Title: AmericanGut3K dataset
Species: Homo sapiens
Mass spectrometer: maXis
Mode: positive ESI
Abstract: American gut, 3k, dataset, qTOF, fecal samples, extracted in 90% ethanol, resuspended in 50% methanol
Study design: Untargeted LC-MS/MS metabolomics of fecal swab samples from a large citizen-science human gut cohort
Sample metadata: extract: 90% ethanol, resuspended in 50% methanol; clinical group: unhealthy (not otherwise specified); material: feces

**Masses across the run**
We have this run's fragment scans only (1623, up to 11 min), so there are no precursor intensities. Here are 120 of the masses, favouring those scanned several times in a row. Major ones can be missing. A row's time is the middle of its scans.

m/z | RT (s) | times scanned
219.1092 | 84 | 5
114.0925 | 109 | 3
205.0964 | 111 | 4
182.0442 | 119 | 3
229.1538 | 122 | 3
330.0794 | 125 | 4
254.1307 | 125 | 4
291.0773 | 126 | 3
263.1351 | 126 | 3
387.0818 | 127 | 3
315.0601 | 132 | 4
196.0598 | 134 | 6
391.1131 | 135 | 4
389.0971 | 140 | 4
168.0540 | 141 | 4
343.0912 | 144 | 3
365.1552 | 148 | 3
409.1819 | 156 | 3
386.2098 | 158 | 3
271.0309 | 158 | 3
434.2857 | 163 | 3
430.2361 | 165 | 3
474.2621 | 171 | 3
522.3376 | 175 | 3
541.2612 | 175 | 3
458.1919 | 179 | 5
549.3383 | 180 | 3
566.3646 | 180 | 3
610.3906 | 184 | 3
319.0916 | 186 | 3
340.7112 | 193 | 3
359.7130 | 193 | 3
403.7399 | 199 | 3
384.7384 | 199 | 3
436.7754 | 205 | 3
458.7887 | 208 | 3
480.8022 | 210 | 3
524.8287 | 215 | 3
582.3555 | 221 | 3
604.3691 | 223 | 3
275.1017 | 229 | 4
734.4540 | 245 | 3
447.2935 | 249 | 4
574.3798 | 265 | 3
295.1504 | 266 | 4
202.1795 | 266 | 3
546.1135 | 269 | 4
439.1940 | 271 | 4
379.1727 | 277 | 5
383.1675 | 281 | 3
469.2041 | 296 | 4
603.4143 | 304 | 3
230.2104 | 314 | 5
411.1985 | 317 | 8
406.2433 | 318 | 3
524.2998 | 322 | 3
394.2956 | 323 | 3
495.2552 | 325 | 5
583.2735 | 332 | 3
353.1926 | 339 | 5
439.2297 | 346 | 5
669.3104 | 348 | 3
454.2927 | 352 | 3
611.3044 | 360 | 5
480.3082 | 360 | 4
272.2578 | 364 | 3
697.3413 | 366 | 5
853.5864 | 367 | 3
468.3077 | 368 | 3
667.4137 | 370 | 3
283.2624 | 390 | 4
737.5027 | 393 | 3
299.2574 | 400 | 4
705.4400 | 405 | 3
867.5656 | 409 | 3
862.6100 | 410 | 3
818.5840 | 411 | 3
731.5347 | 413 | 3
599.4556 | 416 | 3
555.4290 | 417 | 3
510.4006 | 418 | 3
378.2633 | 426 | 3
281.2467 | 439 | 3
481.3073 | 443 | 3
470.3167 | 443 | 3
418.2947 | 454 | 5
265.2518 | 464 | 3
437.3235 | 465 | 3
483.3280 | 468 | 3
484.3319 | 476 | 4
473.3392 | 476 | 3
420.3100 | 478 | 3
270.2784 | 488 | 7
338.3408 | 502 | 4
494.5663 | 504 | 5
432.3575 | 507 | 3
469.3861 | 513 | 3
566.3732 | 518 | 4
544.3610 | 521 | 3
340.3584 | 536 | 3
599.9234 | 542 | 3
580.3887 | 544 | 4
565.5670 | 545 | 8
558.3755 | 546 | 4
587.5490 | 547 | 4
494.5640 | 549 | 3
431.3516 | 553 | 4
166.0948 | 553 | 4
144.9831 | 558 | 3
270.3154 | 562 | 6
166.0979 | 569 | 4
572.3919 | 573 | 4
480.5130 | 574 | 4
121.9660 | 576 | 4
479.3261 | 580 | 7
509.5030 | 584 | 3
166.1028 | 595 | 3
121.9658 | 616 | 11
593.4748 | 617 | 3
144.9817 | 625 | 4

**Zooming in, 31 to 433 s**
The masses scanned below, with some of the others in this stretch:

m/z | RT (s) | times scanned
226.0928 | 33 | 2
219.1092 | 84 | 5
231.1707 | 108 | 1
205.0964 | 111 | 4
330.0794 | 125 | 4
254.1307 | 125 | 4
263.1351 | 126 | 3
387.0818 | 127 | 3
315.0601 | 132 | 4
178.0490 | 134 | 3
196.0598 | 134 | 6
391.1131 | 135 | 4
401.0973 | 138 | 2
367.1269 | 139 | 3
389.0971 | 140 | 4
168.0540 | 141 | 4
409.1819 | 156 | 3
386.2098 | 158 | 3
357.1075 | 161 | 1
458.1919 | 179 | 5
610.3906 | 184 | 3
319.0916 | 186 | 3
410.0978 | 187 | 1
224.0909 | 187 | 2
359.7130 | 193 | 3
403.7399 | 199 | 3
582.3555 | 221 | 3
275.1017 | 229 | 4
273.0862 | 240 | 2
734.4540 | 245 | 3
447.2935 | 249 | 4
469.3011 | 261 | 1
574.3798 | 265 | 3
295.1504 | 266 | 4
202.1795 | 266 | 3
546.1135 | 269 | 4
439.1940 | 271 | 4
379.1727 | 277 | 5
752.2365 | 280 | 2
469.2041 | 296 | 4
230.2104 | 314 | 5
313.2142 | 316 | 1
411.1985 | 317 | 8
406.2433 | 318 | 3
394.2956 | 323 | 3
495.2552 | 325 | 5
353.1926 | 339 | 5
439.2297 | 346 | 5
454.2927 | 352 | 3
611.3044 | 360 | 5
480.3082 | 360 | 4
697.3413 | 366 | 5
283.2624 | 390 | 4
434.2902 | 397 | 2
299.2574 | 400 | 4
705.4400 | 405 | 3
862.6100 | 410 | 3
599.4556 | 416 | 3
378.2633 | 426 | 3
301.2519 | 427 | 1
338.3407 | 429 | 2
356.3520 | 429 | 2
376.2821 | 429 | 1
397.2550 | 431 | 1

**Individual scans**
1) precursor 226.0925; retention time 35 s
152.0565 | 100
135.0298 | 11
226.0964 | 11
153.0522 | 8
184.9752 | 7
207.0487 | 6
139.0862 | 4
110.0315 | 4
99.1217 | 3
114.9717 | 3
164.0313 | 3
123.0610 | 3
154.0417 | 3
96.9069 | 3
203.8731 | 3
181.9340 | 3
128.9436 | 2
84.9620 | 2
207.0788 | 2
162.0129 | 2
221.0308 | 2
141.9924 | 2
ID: [M+H]+ of C8H11N5O3; a weak lead is Acyclovir, Nc1nc(O)c2ncn(COCCO)c2n1 or something close to it. (p = 0.54). Class: Imidazopyrimidines. This scan alone may not settle the call.
Ranked candidates for C8H11N5O3 [M+H]+: Acyclovir, Nc1nc(O)c2ncn(COCCO)c2n1: 0.31; 2-amino-7-(2-hydroxyethoxymethyl)-1H-purin-6-one, Nc1nc2ncn(COCCO)c2c(=O)[nH]1: 0.04; none of these: 0.65
Peaks: 152.0565 C5H6N5O+ (loss of C3H6O2); 139.0862 C7H11N2O+ (loss of CHN3O2); 135.0298 C5H3N4O+ (loss of C3H9NO2)

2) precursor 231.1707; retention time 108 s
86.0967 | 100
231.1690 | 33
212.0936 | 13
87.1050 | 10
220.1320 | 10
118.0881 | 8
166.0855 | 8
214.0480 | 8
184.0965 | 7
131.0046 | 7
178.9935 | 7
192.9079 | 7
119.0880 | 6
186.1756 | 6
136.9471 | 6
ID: C11H23N2O3+; most likely C11H22N2O3 as [M+H]+. No structure assigned. (p = 0.93). Class: Carboxylic acids and derivatives.
Ranked candidates for C11H22N2O3 [M+H]+: Leucylvaline, CC(C)CC(N)C(=O)NC(C(=O)O)C(C)C: 0.16; none of these: 0.84
Peaks: 231.1690 C11H23N2O3+ (precursor); 86.0967 C5H12N+

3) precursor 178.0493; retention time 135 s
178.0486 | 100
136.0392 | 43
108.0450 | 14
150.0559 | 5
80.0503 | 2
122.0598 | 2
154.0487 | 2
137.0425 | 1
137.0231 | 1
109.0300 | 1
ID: Ion formula C9H8NO3+; adduct and structure open. (p = 1.00).
Peaks: 178.0486 C9H8NO3+ (precursor); 136.0392 C7H6NO2+ (loss of C2H2O); 122.0598 C7H8NO+ (loss of C2O2); 108.0450 C6H6NO+ (loss of C3H2O2); 80.0503 C5H6N+ (loss of C4H2O3)

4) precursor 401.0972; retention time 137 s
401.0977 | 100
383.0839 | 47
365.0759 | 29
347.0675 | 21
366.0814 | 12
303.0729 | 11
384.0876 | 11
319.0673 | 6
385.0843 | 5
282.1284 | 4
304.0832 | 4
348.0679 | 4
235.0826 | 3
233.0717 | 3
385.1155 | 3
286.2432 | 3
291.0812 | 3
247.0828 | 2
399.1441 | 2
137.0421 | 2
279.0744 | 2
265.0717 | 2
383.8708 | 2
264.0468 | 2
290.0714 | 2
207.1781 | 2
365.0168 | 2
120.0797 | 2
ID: C19H17N2O8+; most likely C19H16N2O8 as [M+H]+. No structure assigned.

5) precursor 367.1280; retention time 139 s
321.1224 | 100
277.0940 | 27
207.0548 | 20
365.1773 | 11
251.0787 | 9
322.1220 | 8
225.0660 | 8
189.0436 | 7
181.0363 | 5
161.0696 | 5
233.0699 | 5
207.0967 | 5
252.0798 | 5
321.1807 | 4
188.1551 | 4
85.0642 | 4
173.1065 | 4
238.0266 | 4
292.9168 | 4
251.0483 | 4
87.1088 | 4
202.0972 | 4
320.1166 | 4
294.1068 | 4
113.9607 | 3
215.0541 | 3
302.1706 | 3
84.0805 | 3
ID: Ion formula probably C20H19N2O5+. (p = 0.57).
Peaks: 321.1224 C19H17N2O3+ (loss of CH2O2); 277.0940 C14H15NO5+•; 252.0798 C19H10N+; 233.0699 C15H9N2O+; 225.0660 C13H9N2O2+; 207.0548 C13H7N2O+; 173.1065 C11H13N2+; 161.0696 C9H9N2O+; 85.0642 C5H9O+

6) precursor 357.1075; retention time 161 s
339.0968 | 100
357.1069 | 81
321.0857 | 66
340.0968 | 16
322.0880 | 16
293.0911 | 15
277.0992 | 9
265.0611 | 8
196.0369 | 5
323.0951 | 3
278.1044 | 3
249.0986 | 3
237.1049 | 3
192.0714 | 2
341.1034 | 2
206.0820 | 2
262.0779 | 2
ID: C18H17N2O6+; most likely C18H16N2O6 as [M+H]+. No structure assigned. (p = 0.97).
Ranked candidates for C18H16N2O6 [M+H]+: minocromil, CCCc1c2nc(C(=O)O)cc(NC)c2cc2c(=O)cc(C(=O)O)oc12: 0.06; CC1(C)C=Cc2cc(-c3c(C(=O)O)c(N)[nH]c(=O)c3C(=O)O)ccc2O1: 0.03; CCCCc1cc2c(=O)cc(C(=O)O)[nH]c2c2c(=O)cc(C(=O)O)[nH]c12: 0.03; none of these: 0.88
Peaks: 357.1069 C18H17N2O6+ (precursor); 339.0968 C18H15N2O5+ (loss of H2O); 321.0857 C18H13N2O4+ (loss of 2 H2O); 293.0911 C17H13N2O3+ (loss of CH2O2 + H2O); 265.0611 C15H9N2O3+ (loss of C3H8O3)

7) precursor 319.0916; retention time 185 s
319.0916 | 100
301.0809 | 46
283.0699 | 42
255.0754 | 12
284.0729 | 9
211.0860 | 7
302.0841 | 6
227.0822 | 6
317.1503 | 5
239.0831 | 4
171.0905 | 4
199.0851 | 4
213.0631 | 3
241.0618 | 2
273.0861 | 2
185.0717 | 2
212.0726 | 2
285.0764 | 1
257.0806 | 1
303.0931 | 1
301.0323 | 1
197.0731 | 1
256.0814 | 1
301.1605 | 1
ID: C15H15N2O6+; most likely C15H14N2O6 as [M+H]+. No structure assigned. (p = 0.98).
Peaks: 319.0916 C15H15N2O6+ (precursor); 301.0809 C15H13N2O5+ (loss of H2O); 283.0699 C15H11N2O4+ (loss of 2 H2O); 273.0861 C14H13N2O4+ (loss of CH2O2); 255.0754 C14H11N2O3+ (loss of CH2O2 + H2O); 241.0618 C13H9N2O3+ (loss of C2H6O3); 227.0822 C13H11N2O2+ (loss of C2H4O4); 211.0860 C13H11N2O+; 199.0851 C12H11N2O+; 185.0717 C11H9N2O+; 171.0905 C11H11N2+

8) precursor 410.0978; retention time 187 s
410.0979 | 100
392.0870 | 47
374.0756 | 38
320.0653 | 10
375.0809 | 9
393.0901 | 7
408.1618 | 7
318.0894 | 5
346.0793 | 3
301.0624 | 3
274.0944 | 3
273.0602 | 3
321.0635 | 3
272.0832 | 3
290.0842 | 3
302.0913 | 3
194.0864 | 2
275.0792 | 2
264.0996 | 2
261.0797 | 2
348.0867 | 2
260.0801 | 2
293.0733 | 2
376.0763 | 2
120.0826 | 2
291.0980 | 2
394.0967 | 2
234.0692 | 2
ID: C20H16N3O7+; most likely C20H15N3O7 as [M+H]+. No structure assigned. (p = 0.93).
Peaks: 410.0979 C20H16N3O7+ (precursor); 392.0870 C20H14N3O6+ (loss of H2O); 374.0756 C20H12N3O5+ (loss of 2 H2O); 320.0653 C17H10N3O4+ (loss of C3H6O3); 302.0913 C18H12N3O2+; 275.0792 C17H11N2O2+; 264.0996 C17H14NO2+; 260.0801 C16H10N3O+

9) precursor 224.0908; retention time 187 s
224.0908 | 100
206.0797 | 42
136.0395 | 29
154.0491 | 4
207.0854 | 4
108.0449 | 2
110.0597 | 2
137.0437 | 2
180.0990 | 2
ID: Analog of N-Acetyl Mesalazine (CC(=O)Nc1ccc(O)c(C(=O)O)c1); mass difference +28.0313, +C2H4. Ion C11H14NO4+, neutral C11H13NO4.
Peaks: 224.0908 C11H14NO4+ (precursor); 206.0797 C11H12NO3+ (loss of H2O); 154.0491 C7H8NO3+ (loss of C4H6O); 136.0395 C7H6NO2+ (loss of C4H8O2); 108.0449 C6H6NO+

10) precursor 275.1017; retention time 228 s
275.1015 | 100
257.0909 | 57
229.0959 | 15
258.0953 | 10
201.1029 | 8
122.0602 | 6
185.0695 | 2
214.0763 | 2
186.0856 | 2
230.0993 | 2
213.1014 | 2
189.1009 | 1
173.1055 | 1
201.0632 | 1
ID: C14H15N2O4+; most likely C14H14N2O4 as [M+H]+. No structure assigned. (p = 0.96).
Peaks: 275.1015 C14H15N2O4+ (precursor); 257.0909 C14H13N2O3+ (loss of H2O); 229.0959 C13H13N2O2+ (loss of CH2O2); 201.1029 C12H13N2O+ (loss of C2H2O3); 122.0602 C7H8NO+

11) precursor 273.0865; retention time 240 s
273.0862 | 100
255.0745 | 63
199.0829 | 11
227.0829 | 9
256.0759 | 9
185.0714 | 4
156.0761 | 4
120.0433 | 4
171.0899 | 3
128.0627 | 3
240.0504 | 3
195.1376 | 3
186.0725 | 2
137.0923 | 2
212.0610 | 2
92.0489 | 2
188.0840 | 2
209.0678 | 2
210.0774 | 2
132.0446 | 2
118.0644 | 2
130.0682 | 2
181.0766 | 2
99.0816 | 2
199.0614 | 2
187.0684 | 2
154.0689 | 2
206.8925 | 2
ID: C14H13N2O4+; most likely C14H12N2O4 as [M+H]+. No structure assigned. (p = 0.91).
Ranked candidates for C14H12N2O4 [M+H]+: 2-amino-1,9-bis(hydroxymethyl)phenoxazin-3-one, Nc1c(CO)c2nc3c(CO)cccc3oc-2cc1=O: 0.07; CC1=CN(O)C2C(=O)c3[nH]c(=O)cc(C)c3C(=O)C2=C1: 0.04; none of these: 0.89
Peaks: 273.0862 C14H13N2O4+ (precursor); 255.0745 C14H11N2O3+ (loss of H2O); 185.0714 C11H9N2O+ (loss of C3H4O3); 120.0433 C7H6NO+

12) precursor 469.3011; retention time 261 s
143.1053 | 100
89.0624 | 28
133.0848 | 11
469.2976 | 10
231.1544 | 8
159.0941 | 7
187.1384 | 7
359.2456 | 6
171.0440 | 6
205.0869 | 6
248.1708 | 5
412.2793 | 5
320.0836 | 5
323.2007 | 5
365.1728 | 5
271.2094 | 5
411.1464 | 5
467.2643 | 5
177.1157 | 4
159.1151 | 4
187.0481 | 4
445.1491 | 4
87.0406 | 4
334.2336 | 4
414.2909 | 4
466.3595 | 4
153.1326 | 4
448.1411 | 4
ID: Ion formula C22H45O10+; adduct and structure open. (p = 0.92).
Peaks: 469.2976 C22H45O10+ (precursor); 171.0440 C11H7O2+; 143.1053 C8H15O2+; 133.0848 C6H13O3+

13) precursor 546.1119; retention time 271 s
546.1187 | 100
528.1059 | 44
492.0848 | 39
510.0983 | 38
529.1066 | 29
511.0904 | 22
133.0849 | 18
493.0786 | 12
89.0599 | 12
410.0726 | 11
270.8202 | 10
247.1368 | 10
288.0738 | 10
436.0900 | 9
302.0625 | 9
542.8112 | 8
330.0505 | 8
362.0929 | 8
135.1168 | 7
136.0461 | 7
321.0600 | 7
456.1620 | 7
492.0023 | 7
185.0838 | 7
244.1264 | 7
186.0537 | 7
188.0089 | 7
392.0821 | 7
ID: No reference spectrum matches. No formula scored well. Fragments with one fitting formula: 135.1168 C10H15+, 89.0599 C4H9O2+. Possible markers: 89.0599 (polyethylene glycol unit).

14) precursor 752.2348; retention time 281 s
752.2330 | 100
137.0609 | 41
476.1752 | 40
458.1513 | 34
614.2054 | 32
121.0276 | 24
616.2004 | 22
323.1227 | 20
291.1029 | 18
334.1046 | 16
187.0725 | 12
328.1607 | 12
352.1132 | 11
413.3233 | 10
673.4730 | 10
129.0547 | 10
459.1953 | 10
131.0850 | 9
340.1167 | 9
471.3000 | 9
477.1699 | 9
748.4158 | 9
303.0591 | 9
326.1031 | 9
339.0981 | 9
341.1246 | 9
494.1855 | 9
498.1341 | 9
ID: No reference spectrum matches. No formula scored well. Fragments with one fitting formula: 131.0850 C10H11+, 129.0547 C6H9O3+.

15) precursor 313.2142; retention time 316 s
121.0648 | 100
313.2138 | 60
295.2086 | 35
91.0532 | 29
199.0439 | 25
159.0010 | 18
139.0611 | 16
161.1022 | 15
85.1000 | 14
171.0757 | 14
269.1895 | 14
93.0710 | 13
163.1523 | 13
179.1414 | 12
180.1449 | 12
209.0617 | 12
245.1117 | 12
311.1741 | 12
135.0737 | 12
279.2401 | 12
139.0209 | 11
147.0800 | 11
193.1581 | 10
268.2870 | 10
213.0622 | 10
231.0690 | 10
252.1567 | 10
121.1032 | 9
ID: Ion formula C21H29O2+; adduct and structure open. This scan alone may not settle the call.

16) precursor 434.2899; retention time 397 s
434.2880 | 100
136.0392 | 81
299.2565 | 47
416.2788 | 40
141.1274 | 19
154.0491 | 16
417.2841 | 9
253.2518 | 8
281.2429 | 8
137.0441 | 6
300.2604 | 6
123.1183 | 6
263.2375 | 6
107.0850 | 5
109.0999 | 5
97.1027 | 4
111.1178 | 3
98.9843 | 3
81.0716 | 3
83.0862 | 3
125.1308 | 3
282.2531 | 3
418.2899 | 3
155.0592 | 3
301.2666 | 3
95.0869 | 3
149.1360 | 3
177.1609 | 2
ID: Ion formula C25H40NO5+; adduct and structure open. (p = 0.99).
Peaks: 434.2880 C25H40NO5+ (precursor); 416.2788 C25H38NO4+ (loss of H2O); 299.2565 C18H35O3+; 263.2375 C18H31O+; 253.2518 C17H33O+; 154.0491 C7H8NO3+; 141.1274 C9H17O+; 136.0392 C7H6NO2+; 109.0999 C8H13+; 107.0850 C8H11+

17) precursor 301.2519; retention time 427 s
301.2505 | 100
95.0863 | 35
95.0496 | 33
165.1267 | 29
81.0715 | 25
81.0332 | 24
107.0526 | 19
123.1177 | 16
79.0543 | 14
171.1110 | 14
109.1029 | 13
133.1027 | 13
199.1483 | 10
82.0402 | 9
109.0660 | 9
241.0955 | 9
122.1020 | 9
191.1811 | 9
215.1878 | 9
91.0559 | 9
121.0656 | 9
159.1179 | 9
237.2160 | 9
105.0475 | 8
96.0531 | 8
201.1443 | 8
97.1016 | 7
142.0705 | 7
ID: Ion formula probably C21H33O+.

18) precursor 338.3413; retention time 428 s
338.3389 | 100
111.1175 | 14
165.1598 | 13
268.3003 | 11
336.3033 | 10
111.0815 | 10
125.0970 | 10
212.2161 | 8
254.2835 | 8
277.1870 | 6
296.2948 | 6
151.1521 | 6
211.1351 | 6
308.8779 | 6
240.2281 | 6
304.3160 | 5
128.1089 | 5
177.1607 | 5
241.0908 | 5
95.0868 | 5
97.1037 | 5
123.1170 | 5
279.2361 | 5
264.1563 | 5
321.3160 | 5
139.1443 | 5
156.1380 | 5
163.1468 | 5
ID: Ion formula probably C22H44NO+.

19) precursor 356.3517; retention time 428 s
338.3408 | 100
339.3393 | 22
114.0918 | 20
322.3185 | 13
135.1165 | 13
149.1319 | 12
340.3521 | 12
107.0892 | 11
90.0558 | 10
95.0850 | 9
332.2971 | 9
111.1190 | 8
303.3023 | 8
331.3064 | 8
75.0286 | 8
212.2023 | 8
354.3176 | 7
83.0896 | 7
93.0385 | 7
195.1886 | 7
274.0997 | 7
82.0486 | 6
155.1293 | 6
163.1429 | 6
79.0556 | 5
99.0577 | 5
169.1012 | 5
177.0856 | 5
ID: C22H46NO2+; most likely C22H45NO2 as [M+H]+. No structure assigned. (p = 0.71).
Peaks: 338.3408 C22H44NO+ (loss of H2O); 303.3023 C22H39+ (loss of 2 H2O + NH3); 149.1319 C11H17+; 135.1165 C10H15+; 114.0918 C6H12NO+; 95.0850 C7H11+

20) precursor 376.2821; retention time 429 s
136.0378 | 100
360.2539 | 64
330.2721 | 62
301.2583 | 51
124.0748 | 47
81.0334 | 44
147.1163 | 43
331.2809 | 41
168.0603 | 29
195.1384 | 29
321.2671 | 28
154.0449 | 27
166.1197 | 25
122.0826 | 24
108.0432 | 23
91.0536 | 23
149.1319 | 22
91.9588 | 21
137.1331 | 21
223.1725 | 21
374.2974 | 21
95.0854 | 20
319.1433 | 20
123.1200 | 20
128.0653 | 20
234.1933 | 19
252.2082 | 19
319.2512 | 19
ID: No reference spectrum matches. No formula scored well. Fragments with one fitting formula: 149.1319 C11H17+, 147.1163 C11H15+, 137.1331 C10H17+, 95.0854 C7H11+, 91.0536 C7H7+. Possible markers: 91.0536 (benzyl or tropylium).

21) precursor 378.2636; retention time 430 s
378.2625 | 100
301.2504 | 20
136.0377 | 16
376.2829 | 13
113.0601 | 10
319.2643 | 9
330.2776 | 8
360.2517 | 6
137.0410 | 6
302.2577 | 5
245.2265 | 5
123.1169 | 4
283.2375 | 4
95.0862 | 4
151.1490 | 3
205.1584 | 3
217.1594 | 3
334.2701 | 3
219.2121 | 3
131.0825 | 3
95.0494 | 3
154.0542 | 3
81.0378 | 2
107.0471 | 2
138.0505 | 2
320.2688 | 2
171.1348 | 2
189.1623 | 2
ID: C22H36NO4+; most likely C22H35NO4 as [M+H]+. No structure assigned.

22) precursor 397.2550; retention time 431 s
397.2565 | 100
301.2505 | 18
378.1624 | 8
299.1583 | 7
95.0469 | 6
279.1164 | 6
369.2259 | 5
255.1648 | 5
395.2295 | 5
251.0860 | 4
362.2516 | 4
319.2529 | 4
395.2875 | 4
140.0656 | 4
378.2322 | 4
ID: Ion formula probably C20H38NaO6+. Another ion of the same compound would help confirm this.

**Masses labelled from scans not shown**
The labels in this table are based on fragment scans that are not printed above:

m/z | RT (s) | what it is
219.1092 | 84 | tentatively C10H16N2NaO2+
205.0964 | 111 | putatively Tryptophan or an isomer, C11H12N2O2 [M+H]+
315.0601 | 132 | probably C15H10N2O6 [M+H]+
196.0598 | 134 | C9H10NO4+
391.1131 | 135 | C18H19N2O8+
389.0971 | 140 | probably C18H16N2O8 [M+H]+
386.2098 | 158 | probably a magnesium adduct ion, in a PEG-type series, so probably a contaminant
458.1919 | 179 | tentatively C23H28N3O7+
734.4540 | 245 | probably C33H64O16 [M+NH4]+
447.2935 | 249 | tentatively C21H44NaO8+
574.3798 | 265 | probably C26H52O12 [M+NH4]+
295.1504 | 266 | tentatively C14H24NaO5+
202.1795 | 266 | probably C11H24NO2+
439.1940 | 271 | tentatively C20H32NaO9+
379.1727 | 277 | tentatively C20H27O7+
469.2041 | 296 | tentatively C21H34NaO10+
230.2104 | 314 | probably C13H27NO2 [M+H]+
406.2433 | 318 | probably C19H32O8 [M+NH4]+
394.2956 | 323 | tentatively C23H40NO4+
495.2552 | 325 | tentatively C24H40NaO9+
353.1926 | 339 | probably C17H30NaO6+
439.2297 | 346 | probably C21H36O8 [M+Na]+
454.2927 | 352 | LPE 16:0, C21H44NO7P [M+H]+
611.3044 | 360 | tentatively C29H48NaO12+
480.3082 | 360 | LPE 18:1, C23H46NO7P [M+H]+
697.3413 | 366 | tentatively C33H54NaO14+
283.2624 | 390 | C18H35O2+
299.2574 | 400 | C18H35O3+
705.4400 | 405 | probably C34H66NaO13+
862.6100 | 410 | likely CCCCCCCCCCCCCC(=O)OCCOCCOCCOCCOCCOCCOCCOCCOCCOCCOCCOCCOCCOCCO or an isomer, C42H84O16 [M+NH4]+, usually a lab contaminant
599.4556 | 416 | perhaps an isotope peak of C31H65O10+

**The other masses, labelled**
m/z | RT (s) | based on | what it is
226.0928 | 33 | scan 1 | tentatively Acyclovir or an isomer, C8H11N5O3 [M+H]+
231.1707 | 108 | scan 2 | probably C11H22N2O3 [M+H]+
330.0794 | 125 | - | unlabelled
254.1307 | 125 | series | likely a PEG-type polymer or detergent, one of a series with steps of C2H4O
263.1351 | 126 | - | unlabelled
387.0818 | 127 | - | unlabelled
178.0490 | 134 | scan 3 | C9H8NO3+
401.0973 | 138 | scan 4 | probably C19H16N2O8 [M+H]+
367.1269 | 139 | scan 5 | tentatively C20H19N2O5+
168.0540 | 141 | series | likely a PEG-type polymer or detergent, one of a series with steps of C2H4O
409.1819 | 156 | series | likely a PEG-type polymer or detergent, one of a series with steps of C2H4O
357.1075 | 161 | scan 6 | probably C18H16N2O6 [M+H]+
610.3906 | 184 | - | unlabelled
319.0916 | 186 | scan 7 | probably C15H14N2O6 [M+H]+
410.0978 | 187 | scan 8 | probably C20H15N3O7 [M+H]+
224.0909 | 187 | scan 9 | C11H14NO4+
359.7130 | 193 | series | likely a PEG-type polymer or detergent, one of a series with steps of C2H4O
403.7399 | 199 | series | likely a PEG-type polymer or detergent, one of a series with steps of C2H4O
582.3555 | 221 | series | likely a PEG-type polymer or detergent, one of a series with steps of C2H4O
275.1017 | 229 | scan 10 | probably C14H14N2O4 [M+H]+
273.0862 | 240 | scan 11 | probably C14H12N2O4 [M+H]+
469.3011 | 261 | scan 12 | C22H45O10+, in a PEG-type series, so probably a contaminant
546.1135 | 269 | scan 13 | unlabelled
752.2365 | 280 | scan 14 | unlabelled
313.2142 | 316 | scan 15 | probably C21H29O2+
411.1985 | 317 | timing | probably [M+Na]+ of the molecule that gives 406.2433 (C19H32O8)
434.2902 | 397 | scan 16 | C25H40NO5+
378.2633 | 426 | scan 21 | probably C22H35NO4 [M+H]+
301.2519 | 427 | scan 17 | tentatively C21H33O+
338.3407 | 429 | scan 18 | tentatively C22H44NO+
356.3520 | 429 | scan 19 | probably C22H45NO2 [M+H]+
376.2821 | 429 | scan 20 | unlabelled
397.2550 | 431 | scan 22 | tentatively C20H38NaO6+

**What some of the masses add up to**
- At 318 s, 2 masses probably come from one molecule, C19H32O8: 406.2433 [M+NH4]+ and 411.1985 [M+Na]+.